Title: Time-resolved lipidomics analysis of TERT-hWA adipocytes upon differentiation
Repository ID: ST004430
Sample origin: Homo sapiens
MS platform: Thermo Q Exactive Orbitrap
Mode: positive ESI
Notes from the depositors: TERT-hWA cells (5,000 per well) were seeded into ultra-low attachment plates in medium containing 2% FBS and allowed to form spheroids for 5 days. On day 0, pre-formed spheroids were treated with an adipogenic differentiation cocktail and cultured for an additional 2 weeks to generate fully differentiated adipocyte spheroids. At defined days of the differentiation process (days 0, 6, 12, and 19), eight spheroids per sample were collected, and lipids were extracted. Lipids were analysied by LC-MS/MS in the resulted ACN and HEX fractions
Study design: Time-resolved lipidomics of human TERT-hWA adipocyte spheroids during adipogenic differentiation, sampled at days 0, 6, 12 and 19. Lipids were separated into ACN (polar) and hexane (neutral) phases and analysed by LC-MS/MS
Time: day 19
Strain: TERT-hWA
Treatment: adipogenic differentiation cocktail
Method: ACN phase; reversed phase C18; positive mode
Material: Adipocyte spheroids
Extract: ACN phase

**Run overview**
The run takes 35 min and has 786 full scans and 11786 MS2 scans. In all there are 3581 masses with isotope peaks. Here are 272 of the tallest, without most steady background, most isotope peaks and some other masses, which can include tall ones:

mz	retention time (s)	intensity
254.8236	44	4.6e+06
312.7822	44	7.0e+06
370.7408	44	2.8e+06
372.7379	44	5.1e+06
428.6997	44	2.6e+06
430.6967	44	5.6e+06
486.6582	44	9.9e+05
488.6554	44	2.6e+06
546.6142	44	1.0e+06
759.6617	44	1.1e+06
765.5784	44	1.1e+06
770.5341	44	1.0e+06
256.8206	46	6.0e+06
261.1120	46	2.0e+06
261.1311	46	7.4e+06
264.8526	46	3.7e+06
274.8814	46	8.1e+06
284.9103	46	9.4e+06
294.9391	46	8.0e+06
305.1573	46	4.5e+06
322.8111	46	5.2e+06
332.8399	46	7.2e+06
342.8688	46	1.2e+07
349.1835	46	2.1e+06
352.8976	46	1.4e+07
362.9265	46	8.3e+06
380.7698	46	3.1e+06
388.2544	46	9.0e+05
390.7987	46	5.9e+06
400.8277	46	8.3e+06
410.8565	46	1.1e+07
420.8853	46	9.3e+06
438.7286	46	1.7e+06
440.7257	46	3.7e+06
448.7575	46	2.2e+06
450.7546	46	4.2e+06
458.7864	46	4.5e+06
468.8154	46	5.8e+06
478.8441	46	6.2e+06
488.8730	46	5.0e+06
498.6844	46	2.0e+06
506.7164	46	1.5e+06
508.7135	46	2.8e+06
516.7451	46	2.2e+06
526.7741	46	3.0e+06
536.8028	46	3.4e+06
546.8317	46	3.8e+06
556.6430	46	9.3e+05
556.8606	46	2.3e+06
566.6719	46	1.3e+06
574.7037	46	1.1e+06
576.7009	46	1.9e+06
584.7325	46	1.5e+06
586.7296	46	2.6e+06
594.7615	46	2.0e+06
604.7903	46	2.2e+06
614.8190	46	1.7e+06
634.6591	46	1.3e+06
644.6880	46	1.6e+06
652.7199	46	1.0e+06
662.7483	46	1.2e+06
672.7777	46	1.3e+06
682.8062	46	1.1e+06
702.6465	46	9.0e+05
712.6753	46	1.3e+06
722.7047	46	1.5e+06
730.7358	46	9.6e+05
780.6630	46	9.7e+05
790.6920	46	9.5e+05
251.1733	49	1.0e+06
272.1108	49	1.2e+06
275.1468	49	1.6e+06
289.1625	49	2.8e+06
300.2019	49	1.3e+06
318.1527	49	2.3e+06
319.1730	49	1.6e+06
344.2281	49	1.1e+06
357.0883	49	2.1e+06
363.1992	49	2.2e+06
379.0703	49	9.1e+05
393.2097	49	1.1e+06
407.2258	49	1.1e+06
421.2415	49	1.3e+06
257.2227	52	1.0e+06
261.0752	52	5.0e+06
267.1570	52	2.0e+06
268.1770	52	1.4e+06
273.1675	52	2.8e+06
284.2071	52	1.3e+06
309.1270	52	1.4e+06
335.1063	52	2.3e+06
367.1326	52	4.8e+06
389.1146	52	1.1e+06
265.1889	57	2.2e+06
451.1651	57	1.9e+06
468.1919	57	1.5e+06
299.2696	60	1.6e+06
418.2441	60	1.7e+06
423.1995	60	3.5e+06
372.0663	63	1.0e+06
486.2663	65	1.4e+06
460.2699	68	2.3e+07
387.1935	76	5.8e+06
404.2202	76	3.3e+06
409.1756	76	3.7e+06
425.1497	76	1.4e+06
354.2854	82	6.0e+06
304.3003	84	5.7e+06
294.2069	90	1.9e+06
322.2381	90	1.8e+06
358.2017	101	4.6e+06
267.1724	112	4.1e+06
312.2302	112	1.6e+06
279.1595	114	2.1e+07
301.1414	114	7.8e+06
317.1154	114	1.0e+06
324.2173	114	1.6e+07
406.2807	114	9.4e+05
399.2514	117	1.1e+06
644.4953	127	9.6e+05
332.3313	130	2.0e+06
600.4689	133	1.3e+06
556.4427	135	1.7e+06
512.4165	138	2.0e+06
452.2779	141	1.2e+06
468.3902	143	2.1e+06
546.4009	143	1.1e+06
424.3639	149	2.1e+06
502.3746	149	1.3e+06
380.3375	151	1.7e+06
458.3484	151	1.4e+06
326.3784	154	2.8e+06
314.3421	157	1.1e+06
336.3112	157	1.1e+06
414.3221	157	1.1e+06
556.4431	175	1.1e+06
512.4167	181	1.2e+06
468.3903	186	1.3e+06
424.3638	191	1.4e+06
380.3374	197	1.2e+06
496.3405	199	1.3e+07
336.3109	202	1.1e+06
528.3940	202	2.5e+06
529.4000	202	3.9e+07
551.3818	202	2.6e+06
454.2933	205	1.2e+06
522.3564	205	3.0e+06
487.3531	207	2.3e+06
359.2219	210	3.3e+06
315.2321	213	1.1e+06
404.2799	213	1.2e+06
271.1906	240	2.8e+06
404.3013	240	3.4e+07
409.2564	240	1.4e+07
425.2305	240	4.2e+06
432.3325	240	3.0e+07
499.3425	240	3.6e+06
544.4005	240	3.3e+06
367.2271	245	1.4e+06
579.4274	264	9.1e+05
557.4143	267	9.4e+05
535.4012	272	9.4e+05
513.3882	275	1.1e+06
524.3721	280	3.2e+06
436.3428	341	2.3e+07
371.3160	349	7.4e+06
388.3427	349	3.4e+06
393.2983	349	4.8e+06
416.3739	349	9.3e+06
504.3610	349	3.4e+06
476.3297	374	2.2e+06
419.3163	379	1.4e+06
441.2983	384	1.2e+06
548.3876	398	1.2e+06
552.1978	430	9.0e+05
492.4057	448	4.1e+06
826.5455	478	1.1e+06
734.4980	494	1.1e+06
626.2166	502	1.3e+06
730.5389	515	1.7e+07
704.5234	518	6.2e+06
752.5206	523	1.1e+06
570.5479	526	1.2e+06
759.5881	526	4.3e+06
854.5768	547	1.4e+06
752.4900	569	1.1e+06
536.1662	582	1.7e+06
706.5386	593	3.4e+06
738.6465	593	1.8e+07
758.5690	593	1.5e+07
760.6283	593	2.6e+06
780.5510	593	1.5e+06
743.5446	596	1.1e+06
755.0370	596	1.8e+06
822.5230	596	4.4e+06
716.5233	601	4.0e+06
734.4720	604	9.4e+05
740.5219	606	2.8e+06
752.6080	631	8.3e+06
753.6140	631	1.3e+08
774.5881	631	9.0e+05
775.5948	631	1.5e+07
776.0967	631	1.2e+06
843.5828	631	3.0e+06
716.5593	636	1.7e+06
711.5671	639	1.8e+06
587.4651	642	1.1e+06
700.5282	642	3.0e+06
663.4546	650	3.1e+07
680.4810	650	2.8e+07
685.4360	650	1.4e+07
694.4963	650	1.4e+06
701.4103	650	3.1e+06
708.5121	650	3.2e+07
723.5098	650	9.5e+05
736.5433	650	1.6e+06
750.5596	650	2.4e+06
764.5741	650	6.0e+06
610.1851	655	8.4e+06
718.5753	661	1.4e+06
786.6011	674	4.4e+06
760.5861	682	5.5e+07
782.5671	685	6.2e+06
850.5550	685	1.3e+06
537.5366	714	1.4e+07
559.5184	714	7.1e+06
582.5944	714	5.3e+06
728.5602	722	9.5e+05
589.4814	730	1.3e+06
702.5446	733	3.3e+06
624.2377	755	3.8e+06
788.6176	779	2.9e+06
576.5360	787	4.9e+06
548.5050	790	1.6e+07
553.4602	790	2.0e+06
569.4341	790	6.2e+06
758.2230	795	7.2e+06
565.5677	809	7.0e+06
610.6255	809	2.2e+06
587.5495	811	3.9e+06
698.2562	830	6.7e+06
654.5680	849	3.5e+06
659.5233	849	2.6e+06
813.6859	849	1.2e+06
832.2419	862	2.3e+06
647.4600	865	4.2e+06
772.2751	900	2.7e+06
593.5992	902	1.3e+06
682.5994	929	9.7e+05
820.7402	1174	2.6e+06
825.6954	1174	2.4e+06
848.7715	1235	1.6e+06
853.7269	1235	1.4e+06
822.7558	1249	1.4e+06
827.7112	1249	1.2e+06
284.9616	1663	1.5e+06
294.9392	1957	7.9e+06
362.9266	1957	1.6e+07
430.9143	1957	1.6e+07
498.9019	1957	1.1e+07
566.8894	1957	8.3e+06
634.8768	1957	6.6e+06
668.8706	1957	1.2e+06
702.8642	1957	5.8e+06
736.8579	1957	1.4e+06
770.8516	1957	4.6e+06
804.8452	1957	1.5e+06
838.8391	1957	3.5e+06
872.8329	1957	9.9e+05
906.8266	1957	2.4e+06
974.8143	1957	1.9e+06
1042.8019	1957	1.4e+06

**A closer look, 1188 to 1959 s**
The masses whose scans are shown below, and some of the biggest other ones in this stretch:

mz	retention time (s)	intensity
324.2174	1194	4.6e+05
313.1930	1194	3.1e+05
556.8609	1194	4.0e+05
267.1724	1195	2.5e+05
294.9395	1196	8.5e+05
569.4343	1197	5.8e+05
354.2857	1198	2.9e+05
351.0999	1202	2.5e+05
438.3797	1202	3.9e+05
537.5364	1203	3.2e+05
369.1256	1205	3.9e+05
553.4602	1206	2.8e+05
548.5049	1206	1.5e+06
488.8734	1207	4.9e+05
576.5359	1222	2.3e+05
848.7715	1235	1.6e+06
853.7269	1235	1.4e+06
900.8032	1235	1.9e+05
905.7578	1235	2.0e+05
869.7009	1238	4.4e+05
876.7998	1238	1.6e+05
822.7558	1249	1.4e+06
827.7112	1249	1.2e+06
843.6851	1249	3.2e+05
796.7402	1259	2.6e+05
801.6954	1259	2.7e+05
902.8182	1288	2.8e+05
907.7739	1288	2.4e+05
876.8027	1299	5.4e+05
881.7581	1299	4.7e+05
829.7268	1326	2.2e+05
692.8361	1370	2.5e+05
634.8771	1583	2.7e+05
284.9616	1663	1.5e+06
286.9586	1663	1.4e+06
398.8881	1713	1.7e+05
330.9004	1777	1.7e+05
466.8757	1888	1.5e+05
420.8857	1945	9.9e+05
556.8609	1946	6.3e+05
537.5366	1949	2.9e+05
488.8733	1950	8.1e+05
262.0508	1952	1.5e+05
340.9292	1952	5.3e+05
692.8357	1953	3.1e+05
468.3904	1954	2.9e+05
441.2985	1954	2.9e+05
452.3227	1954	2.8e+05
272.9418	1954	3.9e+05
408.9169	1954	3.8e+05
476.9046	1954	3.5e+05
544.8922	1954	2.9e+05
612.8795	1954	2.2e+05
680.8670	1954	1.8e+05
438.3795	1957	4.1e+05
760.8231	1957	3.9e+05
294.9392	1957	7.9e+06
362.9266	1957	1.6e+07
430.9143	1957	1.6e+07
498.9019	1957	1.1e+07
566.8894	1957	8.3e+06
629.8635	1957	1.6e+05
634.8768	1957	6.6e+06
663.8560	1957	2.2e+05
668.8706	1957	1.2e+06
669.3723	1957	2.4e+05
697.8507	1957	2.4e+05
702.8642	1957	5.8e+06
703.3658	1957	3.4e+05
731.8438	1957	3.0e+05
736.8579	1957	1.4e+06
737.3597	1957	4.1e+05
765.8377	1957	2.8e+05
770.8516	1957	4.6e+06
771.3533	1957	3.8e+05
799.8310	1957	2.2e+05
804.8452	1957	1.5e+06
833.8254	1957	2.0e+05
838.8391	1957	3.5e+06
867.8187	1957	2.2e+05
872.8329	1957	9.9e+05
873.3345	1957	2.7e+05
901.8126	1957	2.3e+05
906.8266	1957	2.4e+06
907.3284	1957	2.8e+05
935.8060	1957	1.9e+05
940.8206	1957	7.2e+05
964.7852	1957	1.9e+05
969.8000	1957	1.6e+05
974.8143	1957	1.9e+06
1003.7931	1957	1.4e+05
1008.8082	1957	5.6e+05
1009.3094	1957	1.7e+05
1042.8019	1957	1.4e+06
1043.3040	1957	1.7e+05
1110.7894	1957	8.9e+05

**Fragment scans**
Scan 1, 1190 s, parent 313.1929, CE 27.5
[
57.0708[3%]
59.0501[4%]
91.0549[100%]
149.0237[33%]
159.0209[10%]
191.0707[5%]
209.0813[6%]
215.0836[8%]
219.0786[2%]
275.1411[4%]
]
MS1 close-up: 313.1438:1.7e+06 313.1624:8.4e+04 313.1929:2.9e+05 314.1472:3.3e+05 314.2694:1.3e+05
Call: Tentative formulas, best first: C17H30O3P+ 0.19. Low-mass fragments fit 91.0549 C7H7+. Often a marker: 91.0549 (benzyl or tropylium); isomers are possible. The spectrum may be mixed.

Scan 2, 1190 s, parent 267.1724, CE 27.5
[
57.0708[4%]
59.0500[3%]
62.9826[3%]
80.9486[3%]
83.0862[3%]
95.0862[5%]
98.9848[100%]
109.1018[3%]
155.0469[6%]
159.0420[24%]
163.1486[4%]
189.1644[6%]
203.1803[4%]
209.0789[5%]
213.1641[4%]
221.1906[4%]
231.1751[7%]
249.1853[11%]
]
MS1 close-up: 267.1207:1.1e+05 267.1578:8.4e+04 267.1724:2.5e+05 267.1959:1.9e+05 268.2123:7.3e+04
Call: Ion C12H28O4P+, likely [M+H]+ of C12H27O4P; structure open. Estimated probability 0.90. Likely class: Organic phosphoric acids and derivatives. The spectrum may be mixed.
Assigned peaks:
  57.0708 C4H9+
  95.0862 C7H11+
  98.9848 H4O4P+ (C12H24 lost)
  155.0469 C4H12O4P+ (C8H16 lost)
Chance of each structure for C12H27O4P [M+H]+:
  0.35 Tributyl phosphate, CCCCOP(=O)(OCCCC)OCCCC
  0.09 Triisobutyl phosphate, CC(C)COP(=O)(OCC(C)C)OCC(C)C
  0.56 not listed

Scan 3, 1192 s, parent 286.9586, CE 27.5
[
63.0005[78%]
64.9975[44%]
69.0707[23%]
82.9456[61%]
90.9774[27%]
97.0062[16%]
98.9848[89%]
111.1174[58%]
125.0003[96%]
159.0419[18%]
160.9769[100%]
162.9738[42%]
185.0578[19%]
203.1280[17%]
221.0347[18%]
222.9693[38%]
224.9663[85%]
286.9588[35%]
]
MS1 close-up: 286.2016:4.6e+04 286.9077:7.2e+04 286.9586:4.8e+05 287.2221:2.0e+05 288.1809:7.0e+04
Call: Ion formula C6H13Cl3O4P+; adduct and structure open. The selected precursor is its M+2 isotope peak.

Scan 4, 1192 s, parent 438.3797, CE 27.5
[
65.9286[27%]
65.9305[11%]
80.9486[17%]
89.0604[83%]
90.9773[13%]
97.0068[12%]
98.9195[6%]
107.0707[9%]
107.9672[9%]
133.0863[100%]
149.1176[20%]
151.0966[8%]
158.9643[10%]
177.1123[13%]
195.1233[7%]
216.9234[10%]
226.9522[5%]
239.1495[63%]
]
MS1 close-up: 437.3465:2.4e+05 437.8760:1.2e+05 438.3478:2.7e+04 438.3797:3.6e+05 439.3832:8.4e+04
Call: Ion C23H52NO6+, likely [M+NH4]+ of C23H48O6; structure open. Estimated probability 0.85. Likely class: Organooxygen compounds.
Assigned peaks:
  107.0707 C4H11O3+
  149.1176 C7H17O3+
  151.0966 C6H15O4+
  195.1233 C8H19O5+
  239.1495 C10H23O6+ (C13H29N lost)
Chance of each structure for C23H48O6 [M+NH4]+:
  0.20 2-[2-[2-[2-(2-tridecoxyethoxy)ethoxy]ethoxy]ethoxy]ethanol, CCCCCCCCCCCCCOCCOCCOCCOCCOCCO
  0.08 CCCCCCCCCCCC(C)OCCOCCOCCOCCOCCO (in silico)
  0.72 not listed

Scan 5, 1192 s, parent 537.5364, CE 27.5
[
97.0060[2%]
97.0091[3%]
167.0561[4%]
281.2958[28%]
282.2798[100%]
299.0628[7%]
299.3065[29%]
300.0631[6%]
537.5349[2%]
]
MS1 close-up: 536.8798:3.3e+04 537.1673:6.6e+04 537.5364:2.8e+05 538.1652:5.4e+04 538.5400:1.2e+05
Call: [M+H]+ of C34H68N2O2; probably N-[2-(hexadecanoylamino)ethyl]hexadecanamide, CCCCCCCCCCCCCCCC(=O)NCCNC(=O)CCCCCCCCCCCCCCC or a near isomer. Estimated probability 0.73. Likely class: Fatty Acyls.
Assigned peaks:
  281.2958 C18H37N2+
  282.2798 C18H36NO+
  299.3065 C18H39N2O+
  537.5349 C34H69N2O2+ precursor

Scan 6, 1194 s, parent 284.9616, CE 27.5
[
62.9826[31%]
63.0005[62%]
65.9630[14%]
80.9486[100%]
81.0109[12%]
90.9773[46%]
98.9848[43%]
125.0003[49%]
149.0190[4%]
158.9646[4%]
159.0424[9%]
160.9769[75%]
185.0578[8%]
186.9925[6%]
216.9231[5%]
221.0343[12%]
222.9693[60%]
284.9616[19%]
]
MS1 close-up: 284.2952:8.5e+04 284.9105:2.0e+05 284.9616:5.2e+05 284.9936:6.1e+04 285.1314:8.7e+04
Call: Best structure, with high confidence: Tris(2-chloroethyl) phosphate, O=P(OCCCl)(OCCCl)OCCCl (C6H12Cl3O4P, [M+H]+). Estimated probability 0.99. Likely class: Organic phosphoric acids and derivatives.
Chance of each structure for C6H12Cl3O4P [M+H]+:
  0.99 Tris(2-chloroethyl) phosphate, O=P(OCCCl)(OCCCl)OCCCl
  0.01 not listed

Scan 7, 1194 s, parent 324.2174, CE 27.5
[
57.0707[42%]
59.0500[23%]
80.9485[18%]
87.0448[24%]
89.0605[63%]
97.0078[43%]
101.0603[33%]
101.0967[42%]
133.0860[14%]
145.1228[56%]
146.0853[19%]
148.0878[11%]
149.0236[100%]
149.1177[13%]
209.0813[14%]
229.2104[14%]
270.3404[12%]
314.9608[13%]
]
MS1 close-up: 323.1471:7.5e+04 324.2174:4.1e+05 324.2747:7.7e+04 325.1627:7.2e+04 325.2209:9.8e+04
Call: Tentatively Dipentyl phthalate, CCCCCOC(=O)c1ccccc1C(=O)OCCCCC or a related isomer (C18H26O4, [M+NH4]+). Estimated probability 0.57.
Assigned peaks:
  57.0707 C4H9+
  59.0500 C3H7O+
  87.0448 C4H7O2+
  101.0603 C5H9O2+
  101.0967 C6H13O+
  145.1228 C8H17O2+ (C10H13NO2 lost)
  148.0878 C10H12O+•
  149.0236 C8H5O3+
  149.1177 C7H17O3+ (C11H13NO lost)
  209.0813 C11H13O4+ (C7H17N lost)

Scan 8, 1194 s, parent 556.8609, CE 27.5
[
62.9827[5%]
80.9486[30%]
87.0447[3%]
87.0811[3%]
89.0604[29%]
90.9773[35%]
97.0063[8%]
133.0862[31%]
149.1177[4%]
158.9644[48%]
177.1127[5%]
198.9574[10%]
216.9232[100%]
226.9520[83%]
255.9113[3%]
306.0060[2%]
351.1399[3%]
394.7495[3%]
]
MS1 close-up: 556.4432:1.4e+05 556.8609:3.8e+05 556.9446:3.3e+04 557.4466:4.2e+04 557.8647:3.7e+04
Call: Reads as inorganic or metal-containing ion. Estimated probability 0.80.

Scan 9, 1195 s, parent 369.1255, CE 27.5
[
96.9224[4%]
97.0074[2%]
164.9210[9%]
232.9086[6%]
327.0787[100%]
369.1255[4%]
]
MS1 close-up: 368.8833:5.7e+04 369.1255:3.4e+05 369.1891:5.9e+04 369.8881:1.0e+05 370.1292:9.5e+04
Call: Tentatively 2-Isopropylphenyl diphenyl phosphate, CC(C)c1ccccc1OP(=O)(Oc1ccccc1)Oc1ccccc1 (C21H21O4P, [M+H]+). Estimated probability 0.56. Likely class: Organic phosphoric acids and derivatives.
Assigned peaks:
  327.0787 C18H16O4P+ (C3H6 lost)
  369.1255 C21H22O4P+ precursor
Chance of each structure for C21H21O4P [M+H]+:
  0.56 2-Isopropylphenyl diphenyl phosphate, CC(C)c1ccccc1OP(=O)(Oc1ccccc1)Oc1ccccc1
  0.16 diphenyl (4-propan-2-ylphenyl) phosphate, CC(C)c1ccc(OP(=O)(Oc2ccccc2)Oc2ccccc2)cc1
  0.28 not listed

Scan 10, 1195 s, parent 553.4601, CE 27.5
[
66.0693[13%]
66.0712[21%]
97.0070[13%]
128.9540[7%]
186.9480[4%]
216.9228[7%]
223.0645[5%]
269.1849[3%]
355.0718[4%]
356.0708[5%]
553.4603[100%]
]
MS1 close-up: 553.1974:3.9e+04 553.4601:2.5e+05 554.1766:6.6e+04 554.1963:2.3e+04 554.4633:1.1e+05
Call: Ion formula C35H62NaO3+; adduct and structure open. This ion alone may not settle the call.

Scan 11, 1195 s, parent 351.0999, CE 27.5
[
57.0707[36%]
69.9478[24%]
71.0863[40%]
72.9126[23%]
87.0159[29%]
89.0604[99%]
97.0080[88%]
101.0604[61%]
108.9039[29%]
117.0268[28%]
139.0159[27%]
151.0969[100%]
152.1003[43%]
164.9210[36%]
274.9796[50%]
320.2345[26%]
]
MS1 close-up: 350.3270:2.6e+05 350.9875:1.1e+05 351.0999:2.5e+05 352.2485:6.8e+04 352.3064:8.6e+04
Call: Ion formula C19H20KO4+; adduct and structure open. This ion alone may not settle the call. The spectrum may be mixed.

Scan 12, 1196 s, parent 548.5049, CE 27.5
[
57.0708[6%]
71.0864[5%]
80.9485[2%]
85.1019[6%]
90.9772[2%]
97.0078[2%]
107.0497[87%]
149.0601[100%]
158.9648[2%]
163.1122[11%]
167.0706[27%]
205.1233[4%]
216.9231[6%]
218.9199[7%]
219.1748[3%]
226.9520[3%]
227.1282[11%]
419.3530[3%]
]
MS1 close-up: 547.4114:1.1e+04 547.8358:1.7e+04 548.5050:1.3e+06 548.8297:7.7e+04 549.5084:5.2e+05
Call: [M+NH4]+ of C35H62O3; probably Irganox 1076, CCCCCCCCCCCCCCCCCCOC(=O)CCc1cc(C(C)(C)C)c(O)c(C(C)(C)C)c1 or a near isomer. Estimated probability 0.83. Likely class: Fatty Acyls.
Assigned peaks:
  57.0708 C4H9+
  71.0864 C5H11+
  85.1019 C6H13+
  107.0497 C7H7O+
  149.0601 C9H9O2+
  163.1122 C11H15O+
  167.0706 C9H11O3+
  205.1233 C13H17O2+

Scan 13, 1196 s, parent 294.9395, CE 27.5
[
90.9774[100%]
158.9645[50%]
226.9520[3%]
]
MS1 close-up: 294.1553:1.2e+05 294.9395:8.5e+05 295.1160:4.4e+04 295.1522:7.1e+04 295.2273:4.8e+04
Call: Reads as salt cluster ion. Estimated probability 0.80.

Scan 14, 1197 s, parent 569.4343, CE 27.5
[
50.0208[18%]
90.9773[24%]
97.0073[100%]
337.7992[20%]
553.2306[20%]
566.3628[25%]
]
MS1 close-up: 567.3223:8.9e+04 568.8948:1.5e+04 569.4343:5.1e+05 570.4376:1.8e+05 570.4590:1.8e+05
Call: Ion formula C35H62KO3+; adduct and structure open. This ion alone may not settle the call. Some main peaks are unassigned, so the spectrum may be mixed.

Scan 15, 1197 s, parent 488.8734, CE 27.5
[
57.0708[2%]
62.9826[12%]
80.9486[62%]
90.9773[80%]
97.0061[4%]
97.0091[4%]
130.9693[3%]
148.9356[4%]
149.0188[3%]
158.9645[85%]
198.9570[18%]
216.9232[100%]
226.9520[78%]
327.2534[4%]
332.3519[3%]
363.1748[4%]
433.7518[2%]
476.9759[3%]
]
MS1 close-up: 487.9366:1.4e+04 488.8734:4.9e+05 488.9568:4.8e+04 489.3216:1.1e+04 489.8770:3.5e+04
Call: Reads as inorganic or metal-containing ion. Estimated probability 0.80.

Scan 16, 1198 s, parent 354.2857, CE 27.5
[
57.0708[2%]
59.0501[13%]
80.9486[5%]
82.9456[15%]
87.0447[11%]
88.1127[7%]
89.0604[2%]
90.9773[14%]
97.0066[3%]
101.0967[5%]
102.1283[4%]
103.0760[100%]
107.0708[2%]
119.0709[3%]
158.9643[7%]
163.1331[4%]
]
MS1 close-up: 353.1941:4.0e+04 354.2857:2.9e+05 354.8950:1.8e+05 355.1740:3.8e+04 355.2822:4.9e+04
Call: Tentatively CCCCOCCOCCOCOCCOCCOCCCC (C17H36O6, [M+NH4]+). Estimated probability 0.61.
Assigned peaks:
  59.0501 C3H7O+
  87.0447 C4H7O2+
  101.0967 C6H13O+
  103.0760 C5H11O2+
Chance of each structure for C17H36O6 [M+NH4]+:
  0.61 CCCCOCCOCCOCOCCOCCOCCCC
  0.39 not listed

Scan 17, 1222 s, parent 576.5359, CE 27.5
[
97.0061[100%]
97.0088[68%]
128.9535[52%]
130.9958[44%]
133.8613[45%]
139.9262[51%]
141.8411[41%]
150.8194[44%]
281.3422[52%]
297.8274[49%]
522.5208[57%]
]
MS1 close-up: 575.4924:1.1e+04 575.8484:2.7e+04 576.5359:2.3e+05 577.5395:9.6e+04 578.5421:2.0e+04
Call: Reads as inorganic or metal-containing ion. Estimated probability 0.65.

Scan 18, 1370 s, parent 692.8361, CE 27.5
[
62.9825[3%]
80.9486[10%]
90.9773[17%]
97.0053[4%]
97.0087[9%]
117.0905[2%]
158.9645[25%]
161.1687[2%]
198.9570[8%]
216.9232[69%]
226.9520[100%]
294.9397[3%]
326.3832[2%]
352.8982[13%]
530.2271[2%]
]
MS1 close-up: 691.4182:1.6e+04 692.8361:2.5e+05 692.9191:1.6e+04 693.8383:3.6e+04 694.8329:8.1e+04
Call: Reads as inorganic or metal-containing ion. Estimated probability 0.80.

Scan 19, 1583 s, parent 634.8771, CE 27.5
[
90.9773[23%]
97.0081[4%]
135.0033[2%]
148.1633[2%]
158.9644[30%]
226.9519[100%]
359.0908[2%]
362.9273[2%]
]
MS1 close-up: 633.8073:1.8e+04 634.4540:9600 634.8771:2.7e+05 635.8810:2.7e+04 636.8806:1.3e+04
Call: Reads as salt cluster ion. Estimated probability 0.80.

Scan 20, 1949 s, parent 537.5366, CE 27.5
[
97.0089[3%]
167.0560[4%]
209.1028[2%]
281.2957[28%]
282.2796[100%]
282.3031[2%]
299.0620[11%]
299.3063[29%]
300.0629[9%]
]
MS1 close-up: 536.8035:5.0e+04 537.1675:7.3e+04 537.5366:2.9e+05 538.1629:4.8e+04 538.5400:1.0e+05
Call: [M+H]+ of C34H68N2O2; probably N-[2-(hexadecanoylamino)ethyl]hexadecanamide, CCCCCCCCCCCCCCCC(=O)NCCNC(=O)CCCCCCCCCCCCCCC or a near isomer. Estimated probability 0.73. Likely class: Fatty Acyls.
Assigned peaks:
  281.2957 C18H37N2+
  282.2796 C18H36NO+
  299.3063 C18H39N2O+

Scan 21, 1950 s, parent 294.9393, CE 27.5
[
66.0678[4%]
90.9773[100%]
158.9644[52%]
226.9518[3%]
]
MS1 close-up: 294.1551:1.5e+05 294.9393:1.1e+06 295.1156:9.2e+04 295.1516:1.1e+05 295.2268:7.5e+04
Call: Reads as salt cluster ion. Estimated probability 0.80.

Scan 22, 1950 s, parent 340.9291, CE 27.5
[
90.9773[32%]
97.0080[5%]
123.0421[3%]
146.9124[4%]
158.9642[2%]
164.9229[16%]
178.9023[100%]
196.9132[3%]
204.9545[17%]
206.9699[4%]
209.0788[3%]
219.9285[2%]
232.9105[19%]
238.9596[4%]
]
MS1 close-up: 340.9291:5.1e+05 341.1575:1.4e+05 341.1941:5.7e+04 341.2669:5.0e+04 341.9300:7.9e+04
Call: Reads as inorganic or metal-containing ion. Estimated probability 0.80.

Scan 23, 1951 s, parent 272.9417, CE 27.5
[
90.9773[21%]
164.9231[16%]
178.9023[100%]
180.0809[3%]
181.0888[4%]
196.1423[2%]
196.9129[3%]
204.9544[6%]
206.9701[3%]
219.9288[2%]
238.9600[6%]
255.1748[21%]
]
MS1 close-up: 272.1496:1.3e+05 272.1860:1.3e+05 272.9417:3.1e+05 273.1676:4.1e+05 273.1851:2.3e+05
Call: Reads as inorganic or metal-containing ion. Estimated probability 0.80. The spectrum may be mixed.

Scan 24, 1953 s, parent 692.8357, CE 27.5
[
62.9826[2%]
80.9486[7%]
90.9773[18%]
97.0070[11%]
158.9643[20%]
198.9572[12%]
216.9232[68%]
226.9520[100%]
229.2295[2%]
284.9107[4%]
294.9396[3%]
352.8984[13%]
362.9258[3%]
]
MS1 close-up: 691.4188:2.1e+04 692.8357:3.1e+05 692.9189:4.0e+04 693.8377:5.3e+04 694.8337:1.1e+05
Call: Reads as inorganic or metal-containing ion. Estimated probability 0.80.

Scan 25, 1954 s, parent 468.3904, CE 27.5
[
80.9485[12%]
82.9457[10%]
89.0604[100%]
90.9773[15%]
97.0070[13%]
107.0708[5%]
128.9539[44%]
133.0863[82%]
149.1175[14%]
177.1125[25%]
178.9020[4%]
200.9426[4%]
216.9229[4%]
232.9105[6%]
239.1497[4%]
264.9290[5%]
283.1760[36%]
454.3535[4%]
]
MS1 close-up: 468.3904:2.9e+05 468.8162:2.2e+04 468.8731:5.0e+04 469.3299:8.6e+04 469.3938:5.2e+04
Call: Ion C24H54NO7+, likely [M+NH4]+ of C24H50O7; structure open. Estimated probability 0.80. Likely class: Organooxygen compounds.
Assigned peaks:
  107.0708 C4H11O3+
  149.1175 C7H17O3+
  239.1497 C10H23O6+
  283.1760 C12H27O7+ (C12H27N lost)
Chance of each structure for C24H50O7 [M+NH4]+:
  0.29 Hexaethylene glycol monododecyl ether, CCCCCCCCCCCCOCCOCCOCCOCCOCCOCCO
  0.71 not listed

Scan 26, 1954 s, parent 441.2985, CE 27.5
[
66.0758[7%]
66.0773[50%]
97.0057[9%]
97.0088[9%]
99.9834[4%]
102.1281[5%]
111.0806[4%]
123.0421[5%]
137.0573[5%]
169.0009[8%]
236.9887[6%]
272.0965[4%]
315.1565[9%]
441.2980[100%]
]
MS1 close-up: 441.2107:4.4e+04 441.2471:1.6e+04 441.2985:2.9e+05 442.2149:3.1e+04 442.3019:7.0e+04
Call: Ion formula C26H42NaO4+; adduct and structure open. This ion alone may not settle the call.

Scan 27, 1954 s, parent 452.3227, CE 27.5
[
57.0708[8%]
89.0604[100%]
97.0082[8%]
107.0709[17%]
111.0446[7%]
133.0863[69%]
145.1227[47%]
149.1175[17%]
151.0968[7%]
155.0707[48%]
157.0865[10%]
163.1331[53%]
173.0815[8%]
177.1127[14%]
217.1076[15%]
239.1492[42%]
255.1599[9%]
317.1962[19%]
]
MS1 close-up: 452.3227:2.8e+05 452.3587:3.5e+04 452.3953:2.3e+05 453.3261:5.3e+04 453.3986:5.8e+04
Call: [M+NH4]+ of C22H42O8, probably Bis[2-(2-butoxyethoxy)ethyl] hexandioate, CCCCOCCOCCOC(=O)CCCCC(=O)OCCOCCOCCCC. Estimated probability 0.72. The spectrum may be mixed.
Assigned peaks:
  57.0708 C4H9+
  89.0604 C4H9O2+
  107.0709 C4H11O3+
  111.0446 C6H7O2+
  133.0863 C6H13O3+
  145.1227 C8H17O2+
  149.1175 C7H17O3+
  151.0968 C6H15O4+
  155.0707 C8H11O3+
  157.0865 C8H13O3+
  163.1331 C8H19O3+
  173.0815 C8H13O4+
  177.1127 C8H17O4+
  217.1076 C10H17O5+
  239.1492 C10H23O6+
Chance of each structure for C22H42O8 [M+NH4]+:
  0.72 Bis[2-(2-butoxyethoxy)ethyl] hexandioate, CCCCOCCOCCOC(=O)CCCCC(=O)OCCOCCOCCCC
  0.28 not listed

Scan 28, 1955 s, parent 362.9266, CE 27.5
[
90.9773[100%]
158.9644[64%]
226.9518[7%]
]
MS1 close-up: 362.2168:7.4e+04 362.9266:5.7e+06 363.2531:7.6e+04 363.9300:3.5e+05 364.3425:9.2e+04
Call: Reads as salt cluster ion. Estimated probability 0.94.

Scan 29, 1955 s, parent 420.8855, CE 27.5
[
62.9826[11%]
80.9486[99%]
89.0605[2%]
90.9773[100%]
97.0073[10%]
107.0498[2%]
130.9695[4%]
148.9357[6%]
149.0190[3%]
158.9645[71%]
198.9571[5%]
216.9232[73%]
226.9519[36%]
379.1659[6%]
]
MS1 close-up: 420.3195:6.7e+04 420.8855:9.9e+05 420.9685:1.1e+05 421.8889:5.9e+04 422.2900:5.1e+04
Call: Reads as inorganic or metal-containing ion. Estimated probability 0.80.

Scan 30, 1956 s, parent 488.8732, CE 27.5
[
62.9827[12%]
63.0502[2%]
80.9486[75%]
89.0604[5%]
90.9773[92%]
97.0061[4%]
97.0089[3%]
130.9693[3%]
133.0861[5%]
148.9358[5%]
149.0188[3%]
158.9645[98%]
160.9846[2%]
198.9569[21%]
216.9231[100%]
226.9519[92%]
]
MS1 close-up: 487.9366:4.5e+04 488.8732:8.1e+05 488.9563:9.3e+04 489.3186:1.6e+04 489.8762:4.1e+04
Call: Reads as inorganic or metal-containing ion. Estimated probability 0.80.

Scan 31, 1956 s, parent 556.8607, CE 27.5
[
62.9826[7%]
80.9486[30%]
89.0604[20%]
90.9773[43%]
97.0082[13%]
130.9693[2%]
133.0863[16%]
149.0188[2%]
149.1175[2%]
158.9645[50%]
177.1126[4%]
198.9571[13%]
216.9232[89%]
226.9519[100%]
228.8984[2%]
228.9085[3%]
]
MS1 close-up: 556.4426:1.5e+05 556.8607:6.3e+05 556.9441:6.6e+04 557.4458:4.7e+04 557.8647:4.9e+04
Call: Reads as inorganic or metal-containing ion. Estimated probability 0.80.

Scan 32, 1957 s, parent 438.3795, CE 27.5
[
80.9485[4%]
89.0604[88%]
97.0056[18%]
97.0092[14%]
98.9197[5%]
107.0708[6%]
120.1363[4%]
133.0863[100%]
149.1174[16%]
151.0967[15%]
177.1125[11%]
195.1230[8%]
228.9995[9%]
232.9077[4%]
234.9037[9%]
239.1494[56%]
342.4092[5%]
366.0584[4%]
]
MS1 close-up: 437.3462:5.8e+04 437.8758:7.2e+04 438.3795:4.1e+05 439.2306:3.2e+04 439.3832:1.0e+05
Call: Ion C23H52NO6+, likely [M+NH4]+ of C23H48O6; structure open. Estimated probability 0.88. Likely class: Organooxygen compounds.
Assigned peaks:
  107.0708 C4H11O3+
  149.1174 C7H17O3+
  151.0967 C6H15O4+
  195.1230 C8H19O5+
  239.1494 C10H23O6+ (C13H29N lost)

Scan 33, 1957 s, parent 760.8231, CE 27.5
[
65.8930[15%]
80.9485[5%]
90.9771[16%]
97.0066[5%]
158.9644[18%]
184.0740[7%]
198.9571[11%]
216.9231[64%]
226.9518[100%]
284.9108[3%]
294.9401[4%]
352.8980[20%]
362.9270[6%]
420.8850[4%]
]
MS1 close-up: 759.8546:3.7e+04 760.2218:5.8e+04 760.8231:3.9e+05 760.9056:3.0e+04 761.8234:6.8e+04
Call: Likely salt cluster ion: C10H10O20ClNa12+. Estimated probability 0.74.

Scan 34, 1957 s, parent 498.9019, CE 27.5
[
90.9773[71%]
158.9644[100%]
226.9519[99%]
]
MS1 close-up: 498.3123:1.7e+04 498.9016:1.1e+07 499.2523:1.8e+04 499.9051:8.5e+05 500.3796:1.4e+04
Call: Reads as salt cluster ion. Estimated probability 0.96.

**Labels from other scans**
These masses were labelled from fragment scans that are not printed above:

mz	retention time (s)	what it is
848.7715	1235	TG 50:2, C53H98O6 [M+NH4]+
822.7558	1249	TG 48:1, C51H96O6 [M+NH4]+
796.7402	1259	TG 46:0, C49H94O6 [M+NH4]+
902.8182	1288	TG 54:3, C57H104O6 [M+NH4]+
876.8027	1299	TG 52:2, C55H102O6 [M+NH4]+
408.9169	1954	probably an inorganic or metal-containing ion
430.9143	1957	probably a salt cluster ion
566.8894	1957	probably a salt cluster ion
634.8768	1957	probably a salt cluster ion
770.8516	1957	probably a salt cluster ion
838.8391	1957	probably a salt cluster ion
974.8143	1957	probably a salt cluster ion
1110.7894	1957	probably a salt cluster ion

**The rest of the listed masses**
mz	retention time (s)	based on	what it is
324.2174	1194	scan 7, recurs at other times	tentatively Dipentyl phthalate or an isomer, C18H26O4 [M+NH4]+, usually a lab contaminant (perhaps background, or a peak's tail)
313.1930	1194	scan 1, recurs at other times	unlabelled (perhaps background, or a peak's tail)
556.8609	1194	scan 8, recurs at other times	probably an inorganic or metal-containing ion (perhaps background, or a peak's tail)
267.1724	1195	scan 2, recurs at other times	probably C12H27O4P [M+H]+ (the spectrum may be mixed) (perhaps background, or a peak's tail)
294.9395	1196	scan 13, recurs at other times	probably a salt cluster ion (perhaps background, or a peak's tail)
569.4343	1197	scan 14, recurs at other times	probably C35H62KO3+ (the spectrum may be mixed) (perhaps background, or a peak's tail)
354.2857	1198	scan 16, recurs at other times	tentatively CCCCOCCOCCOCOCCOCCOCCCC, C17H36O6 [M+NH4]+, usually a lab contaminant (perhaps background, or a peak's tail)
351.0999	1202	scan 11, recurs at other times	probably C19H20KO4+ (the spectrum may be mixed) (perhaps background, or a peak's tail)
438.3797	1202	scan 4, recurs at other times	probably C23H48O6 [M+NH4]+ (perhaps background, or a peak's tail)
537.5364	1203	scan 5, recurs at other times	likely N-[2-(hexadecanoylamino)ethyl]hexadecanamide or an isomer, C34H68N2O2 [M+H]+, usually a lab contaminant (perhaps background, or a peak's tail)
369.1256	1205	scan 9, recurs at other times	tentatively 2-Isopropylphenyl diphenyl phosphate, C21H21O4P [M+H]+, usually a lab contaminant (perhaps background, or a peak's tail)
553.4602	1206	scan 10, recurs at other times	probably C35H62NaO3+ (perhaps background, or a peak's tail)
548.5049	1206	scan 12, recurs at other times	likely Irganox 1076 or an isomer, C35H62O3 [M+NH4]+, usually a lab contaminant (perhaps background, or a peak's tail)
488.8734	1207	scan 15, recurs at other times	probably an inorganic or metal-containing ion (perhaps background, or a peak's tail)
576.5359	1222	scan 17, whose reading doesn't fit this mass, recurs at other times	unlabelled (perhaps background, or a peak's tail)
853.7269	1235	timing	probably [M+Na]+ of the molecule that gives 848.7715 (TG 50:2)
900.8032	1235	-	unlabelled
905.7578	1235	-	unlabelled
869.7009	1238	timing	probably [M+K]+ of the molecule that gives 848.7715 (TG 50:2)
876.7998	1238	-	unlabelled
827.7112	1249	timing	probably [M+Na]+ of the molecule that gives 822.7558 (TG 48:1)
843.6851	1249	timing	probably [M+K]+ of the molecule that gives 822.7558 (TG 48:1)
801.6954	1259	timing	probably [M+Na]+ of the molecule that gives 796.7402 (TG 46:0)
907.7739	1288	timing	probably [M+Na]+ of the molecule that gives 902.8182 (TG 54:3)
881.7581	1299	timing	probably [M+Na]+ of the molecule that gives 876.8027 (TG 52:2)
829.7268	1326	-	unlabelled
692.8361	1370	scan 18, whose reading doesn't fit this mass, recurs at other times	unlabelled (perhaps background, or a peak's tail)
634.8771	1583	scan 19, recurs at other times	probably a salt cluster ion (perhaps background, or a peak's tail)
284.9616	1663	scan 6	Tris(2-chloroethyl) phosphate, C6H12Cl3O4P [M+H]+, usually a lab contaminant
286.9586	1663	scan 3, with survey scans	probably an isotope peak of 284.9616
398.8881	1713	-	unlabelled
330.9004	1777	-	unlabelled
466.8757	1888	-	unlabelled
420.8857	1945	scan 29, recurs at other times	probably an inorganic or metal-containing ion (perhaps background, or a peak's tail)
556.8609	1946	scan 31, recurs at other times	probably an inorganic or metal-containing ion (perhaps background, or a peak's tail)
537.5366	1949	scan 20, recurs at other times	likely N-[2-(hexadecanoylamino)ethyl]hexadecanamide or an isomer, C34H68N2O2 [M+H]+, usually a lab contaminant (perhaps background, or a peak's tail)
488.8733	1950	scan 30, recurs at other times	probably an inorganic or metal-containing ion (perhaps background, or a peak's tail)
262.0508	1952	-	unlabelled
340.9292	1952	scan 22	probably an inorganic or metal-containing ion
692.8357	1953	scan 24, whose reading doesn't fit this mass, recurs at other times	unlabelled (perhaps background, or a peak's tail)
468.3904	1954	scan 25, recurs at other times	probably C24H50O7 [M+NH4]+ (perhaps background, or a peak's tail)
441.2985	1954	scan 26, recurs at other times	probably C26H42NaO4+ (perhaps background, or a peak's tail)
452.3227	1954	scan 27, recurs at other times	likely Bis[2-(2-butoxyethoxy)ethyl] hexandioate, C22H42O8 [M+NH4]+ (the spectrum may be mixed), usually a lab contaminant (perhaps background, or a peak's tail)
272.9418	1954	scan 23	probably an inorganic or metal-containing ion
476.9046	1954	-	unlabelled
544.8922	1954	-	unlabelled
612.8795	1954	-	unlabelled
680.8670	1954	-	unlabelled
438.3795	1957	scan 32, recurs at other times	probably C23H48O6 [M+NH4]+ (perhaps background, or a peak's tail)
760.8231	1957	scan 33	probably a salt cluster ion
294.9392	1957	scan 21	probably a salt cluster ion
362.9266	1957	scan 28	probably a salt cluster ion
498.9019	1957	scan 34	probably a salt cluster ion
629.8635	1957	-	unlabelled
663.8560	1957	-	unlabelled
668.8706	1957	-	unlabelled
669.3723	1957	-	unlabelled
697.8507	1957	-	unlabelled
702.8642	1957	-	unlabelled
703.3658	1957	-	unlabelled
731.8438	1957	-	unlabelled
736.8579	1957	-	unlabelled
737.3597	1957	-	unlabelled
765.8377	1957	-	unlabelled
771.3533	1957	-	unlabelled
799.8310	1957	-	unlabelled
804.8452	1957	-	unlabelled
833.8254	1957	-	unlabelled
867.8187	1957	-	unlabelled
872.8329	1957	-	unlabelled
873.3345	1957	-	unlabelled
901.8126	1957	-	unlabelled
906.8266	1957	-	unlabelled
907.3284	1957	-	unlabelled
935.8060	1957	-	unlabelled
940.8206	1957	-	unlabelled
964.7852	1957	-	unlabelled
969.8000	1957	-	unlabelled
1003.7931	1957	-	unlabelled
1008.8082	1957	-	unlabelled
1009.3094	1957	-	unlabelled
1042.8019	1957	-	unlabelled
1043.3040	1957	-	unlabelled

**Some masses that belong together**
- At 1235 s, 3 masses probably come from one molecule, TG 50:2 (C53H98O6): 848.7715 [M+NH4]+, 853.7269 [M+Na]+ and 869.7009 [M+K]+.
- At 1249 s, 3 masses probably come from one molecule, TG 48:1 (C51H96O6): 822.7558 [M+NH4]+, 827.7112 [M+Na]+ and 843.6851 [M+K]+.
- At 1259 s, 2 masses probably come from one molecule, TG 46:0 (C49H94O6): 796.7402 [M+NH4]+ and 801.6954 [M+Na]+.
- At 1288 s, 2 masses probably come from one molecule, TG 54:3 (C57H104O6): 902.8182 [M+NH4]+ and 907.7739 [M+Na]+.
- At 1299 s, 2 masses probably come from one molecule, TG 52:2 (C55H102O6): 876.8027 [M+NH4]+ and 881.7581 [M+Na]+.